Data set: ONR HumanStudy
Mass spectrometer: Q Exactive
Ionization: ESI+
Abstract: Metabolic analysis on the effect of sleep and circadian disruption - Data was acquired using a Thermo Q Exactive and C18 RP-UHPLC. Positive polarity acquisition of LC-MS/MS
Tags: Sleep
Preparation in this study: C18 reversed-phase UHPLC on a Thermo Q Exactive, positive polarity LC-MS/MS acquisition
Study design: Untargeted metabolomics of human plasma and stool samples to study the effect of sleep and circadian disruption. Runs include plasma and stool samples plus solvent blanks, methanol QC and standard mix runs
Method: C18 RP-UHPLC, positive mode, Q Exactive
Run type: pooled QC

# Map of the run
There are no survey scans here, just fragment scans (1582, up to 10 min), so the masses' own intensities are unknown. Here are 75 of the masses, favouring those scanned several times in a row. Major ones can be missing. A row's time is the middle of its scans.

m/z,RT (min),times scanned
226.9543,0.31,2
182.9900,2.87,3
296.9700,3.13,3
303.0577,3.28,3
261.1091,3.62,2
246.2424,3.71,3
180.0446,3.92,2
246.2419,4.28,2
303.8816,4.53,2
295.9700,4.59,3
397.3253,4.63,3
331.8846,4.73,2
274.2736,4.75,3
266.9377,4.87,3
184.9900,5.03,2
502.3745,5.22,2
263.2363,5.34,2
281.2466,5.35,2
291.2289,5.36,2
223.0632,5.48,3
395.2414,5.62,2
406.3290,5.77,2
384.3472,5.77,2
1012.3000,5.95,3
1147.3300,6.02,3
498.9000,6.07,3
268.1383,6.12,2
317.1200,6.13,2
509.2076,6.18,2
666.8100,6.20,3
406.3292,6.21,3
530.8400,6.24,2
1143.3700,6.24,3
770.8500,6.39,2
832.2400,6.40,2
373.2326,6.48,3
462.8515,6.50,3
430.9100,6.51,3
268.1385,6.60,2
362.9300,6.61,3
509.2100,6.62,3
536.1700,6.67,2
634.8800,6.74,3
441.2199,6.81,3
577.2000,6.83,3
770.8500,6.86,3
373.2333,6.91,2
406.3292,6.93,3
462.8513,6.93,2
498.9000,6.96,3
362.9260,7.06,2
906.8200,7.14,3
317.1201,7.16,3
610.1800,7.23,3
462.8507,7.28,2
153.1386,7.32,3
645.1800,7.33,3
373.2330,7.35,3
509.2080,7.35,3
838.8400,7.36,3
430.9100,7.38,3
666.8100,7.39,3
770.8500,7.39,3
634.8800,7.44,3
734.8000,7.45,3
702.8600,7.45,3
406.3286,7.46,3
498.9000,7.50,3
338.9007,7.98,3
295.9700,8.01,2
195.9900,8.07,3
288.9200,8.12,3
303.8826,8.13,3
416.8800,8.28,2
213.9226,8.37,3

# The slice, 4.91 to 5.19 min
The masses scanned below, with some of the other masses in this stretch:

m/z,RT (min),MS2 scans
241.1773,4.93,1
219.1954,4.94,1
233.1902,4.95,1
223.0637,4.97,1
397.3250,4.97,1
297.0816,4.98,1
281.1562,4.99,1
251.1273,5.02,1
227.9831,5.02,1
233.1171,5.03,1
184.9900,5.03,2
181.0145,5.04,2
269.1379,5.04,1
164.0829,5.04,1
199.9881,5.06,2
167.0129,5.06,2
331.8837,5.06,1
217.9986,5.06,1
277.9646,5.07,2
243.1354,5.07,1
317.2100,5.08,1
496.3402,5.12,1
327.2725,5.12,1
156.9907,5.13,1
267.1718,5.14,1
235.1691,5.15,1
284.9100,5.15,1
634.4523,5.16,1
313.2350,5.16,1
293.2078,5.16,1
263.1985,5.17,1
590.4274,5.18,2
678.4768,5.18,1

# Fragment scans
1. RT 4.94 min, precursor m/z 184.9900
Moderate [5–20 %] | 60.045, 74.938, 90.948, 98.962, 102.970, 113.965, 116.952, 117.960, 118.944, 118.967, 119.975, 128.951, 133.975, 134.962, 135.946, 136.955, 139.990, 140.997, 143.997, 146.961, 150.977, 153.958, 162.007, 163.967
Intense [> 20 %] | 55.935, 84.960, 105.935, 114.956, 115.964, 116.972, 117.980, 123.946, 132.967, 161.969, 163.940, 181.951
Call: Likely inorganic or metal-containing ion.

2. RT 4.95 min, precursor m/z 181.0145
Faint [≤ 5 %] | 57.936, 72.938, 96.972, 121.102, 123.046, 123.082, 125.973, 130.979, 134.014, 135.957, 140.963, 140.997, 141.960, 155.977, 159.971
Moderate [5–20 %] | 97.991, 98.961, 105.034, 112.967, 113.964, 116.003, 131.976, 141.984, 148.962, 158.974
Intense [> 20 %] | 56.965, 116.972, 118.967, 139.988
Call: Likely inorganic or metal-containing ion.

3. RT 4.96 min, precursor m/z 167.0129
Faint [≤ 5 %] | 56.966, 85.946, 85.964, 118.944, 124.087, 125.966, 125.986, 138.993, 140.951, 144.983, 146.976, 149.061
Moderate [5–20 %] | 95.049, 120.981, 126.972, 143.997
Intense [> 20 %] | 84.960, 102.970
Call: Likely inorganic or metal-containing ion.

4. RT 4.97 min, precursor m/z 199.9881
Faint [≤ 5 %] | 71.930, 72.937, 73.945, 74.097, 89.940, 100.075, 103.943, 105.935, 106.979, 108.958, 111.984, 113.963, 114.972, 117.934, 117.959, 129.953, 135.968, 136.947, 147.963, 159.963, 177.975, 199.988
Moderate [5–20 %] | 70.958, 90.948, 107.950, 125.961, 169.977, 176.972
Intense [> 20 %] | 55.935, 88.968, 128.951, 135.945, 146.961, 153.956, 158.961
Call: Likely inorganic or metal-containing ion.

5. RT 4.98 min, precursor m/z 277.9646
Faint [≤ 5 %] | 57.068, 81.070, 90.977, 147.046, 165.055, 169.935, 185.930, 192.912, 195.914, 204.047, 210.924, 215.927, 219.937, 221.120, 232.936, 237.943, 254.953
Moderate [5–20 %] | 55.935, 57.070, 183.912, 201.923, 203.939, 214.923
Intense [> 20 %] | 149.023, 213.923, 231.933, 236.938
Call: Likely inorganic or metal-containing ion.

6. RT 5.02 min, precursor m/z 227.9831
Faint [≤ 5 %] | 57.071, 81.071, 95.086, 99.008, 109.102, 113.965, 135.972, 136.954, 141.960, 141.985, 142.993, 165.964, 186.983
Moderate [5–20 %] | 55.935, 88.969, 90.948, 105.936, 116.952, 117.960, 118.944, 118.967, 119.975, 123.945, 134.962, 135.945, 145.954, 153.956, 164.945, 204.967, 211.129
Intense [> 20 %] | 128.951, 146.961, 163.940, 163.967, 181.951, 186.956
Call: Likely inorganic or metal-containing ion.

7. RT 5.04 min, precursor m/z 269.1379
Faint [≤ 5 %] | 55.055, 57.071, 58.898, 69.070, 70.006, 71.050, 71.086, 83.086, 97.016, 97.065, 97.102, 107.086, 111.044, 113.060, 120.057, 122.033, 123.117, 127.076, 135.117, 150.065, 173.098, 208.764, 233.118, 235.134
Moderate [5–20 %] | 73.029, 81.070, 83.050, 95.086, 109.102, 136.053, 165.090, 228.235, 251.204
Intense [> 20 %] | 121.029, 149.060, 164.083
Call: Best ion formula, uncertain: C14H21O5+.
Peak assignments: m/z 233.118 C14H17O3+ (loss of 2 H2O) | m/z 149.060 C9H9O2+ | m/z 123.117 C9H15+ | m/z 121.029 C7H5O2+ | m/z 111.044 C6H7O2+ | m/z 109.102 C8H13+ | m/z 97.102 C7H13+ | m/z 95.086 C7H11+ | m/z 83.086 C6H11+ | m/z 83.050 C5H7O+ | m/z 81.070 C6H9+ | m/z 73.029 C3H5O2+ | m/z 69.070 C5H9+ | m/z 55.055 C4H7+

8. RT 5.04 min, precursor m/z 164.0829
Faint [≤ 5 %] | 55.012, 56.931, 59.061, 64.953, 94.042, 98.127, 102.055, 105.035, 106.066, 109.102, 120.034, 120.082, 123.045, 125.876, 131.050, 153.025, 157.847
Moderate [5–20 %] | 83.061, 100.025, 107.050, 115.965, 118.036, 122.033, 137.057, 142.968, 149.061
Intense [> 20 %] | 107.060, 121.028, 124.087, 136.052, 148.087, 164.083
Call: Neutral losses: C2H4 to 136.052. Tentative formulas, best first: C8H10N3O+, score 0.20. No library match.

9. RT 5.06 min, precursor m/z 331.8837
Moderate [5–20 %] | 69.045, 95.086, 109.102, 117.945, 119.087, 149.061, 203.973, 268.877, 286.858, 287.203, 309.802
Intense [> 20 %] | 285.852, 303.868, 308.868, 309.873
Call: Likely inorganic or metal-containing ion.

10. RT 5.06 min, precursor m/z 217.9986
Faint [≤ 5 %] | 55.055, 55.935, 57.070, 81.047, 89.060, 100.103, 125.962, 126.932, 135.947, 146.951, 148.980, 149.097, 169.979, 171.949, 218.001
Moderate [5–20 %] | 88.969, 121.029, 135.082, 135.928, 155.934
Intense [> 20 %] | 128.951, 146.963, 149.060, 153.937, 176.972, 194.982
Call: Likely inorganic or metal-containing ion.

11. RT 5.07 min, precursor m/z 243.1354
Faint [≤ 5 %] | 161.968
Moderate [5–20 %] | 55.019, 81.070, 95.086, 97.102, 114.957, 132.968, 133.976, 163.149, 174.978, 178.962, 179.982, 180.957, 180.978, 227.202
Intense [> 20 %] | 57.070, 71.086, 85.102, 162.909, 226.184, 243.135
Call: [M+Na]+ of C14H20O2; best candidate, uncertain: 1-(4-ethoxyphenyl)-4-methylpentan-1-one, CCOc1ccc(C(=O)CCC(C)C)cc1. This ion alone may not settle the call.
Peak assignments: m/z 243.135 precursor | m/z 163.149 C12H19+ (loss of C2HNaO2) | m/z 97.102 C7H13+ | m/z 95.086 C7H11+ | m/z 85.102 C6H13+ | m/z 81.070 C6H9+ | m/z 71.086 C5H11+ | m/z 57.070 C4H9+ | m/z 55.019 C3H3O+

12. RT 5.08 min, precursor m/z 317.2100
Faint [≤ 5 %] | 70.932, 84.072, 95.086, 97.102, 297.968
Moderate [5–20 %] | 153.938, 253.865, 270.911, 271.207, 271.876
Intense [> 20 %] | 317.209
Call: Best ion formula, uncertain: C20H29O3+.

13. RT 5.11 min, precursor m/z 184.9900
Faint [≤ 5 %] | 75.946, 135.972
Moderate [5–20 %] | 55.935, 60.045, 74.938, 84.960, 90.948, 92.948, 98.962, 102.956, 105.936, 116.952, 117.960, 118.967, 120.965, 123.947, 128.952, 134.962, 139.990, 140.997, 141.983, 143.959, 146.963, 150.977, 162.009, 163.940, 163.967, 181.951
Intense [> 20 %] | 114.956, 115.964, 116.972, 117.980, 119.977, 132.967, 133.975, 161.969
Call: Likely inorganic or metal-containing ion.

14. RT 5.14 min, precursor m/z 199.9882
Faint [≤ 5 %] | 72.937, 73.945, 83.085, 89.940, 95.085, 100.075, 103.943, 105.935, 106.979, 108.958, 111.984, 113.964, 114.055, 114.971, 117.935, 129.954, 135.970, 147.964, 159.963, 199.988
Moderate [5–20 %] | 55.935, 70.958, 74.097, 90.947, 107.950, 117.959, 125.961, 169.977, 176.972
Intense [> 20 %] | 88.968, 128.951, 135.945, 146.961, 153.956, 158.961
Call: Likely inorganic or metal-containing ion.

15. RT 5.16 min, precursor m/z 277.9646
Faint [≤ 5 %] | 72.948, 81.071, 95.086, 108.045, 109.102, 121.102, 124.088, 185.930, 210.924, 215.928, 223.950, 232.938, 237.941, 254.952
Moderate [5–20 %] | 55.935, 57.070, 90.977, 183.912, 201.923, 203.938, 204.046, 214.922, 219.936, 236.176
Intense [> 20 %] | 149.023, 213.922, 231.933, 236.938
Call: Likely inorganic or metal-containing ion.

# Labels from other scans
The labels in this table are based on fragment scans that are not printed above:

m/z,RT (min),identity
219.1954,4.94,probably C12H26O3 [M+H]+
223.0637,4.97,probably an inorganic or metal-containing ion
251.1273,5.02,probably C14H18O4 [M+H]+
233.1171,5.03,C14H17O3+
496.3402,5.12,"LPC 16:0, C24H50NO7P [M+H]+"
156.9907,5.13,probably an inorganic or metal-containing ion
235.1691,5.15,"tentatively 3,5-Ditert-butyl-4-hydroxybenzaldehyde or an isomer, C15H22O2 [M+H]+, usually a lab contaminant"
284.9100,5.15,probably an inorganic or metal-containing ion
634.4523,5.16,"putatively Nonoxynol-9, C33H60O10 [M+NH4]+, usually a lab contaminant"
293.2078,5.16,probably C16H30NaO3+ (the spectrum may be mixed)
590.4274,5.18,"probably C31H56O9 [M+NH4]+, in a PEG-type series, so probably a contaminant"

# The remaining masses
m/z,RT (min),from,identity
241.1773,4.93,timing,probably [M+Na]+ of the molecule that gives 219.1954 (C12H26O3)
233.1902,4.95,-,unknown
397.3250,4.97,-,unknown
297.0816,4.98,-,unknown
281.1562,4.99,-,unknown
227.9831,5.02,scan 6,probably an inorganic or metal-containing ion
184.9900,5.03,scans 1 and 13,probably an inorganic or metal-containing ion
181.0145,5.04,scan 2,probably an inorganic or metal-containing ion
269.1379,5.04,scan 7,tentatively C14H21O5+
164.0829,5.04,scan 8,unknown
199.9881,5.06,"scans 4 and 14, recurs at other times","probably an inorganic or metal-containing ion (perhaps background, or a peak's tail)"
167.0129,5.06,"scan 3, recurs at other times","probably an inorganic or metal-containing ion (perhaps background, or a peak's tail)"
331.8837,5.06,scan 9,probably an inorganic or metal-containing ion
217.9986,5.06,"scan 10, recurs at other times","probably an inorganic or metal-containing ion (perhaps background, or a peak's tail)"
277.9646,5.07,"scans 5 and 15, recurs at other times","probably an inorganic or metal-containing ion (perhaps background, or a peak's tail)"
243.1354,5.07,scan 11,"tentatively 1-(4-ethoxyphenyl)-4-methylpentan-1-one, C14H20O2 [M+Na]+"
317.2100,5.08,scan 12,tentatively C20H29O3+
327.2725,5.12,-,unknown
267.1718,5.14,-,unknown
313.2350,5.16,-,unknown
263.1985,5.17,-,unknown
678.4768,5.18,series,"likely an ethoxylated polymer, one of a series with steps of C2H4O"

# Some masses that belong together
- At 4.94 min, 2 masses probably come from one molecule, C12H26O3: 219.1954 [M+H]+ and 241.1773 [M+Na]+.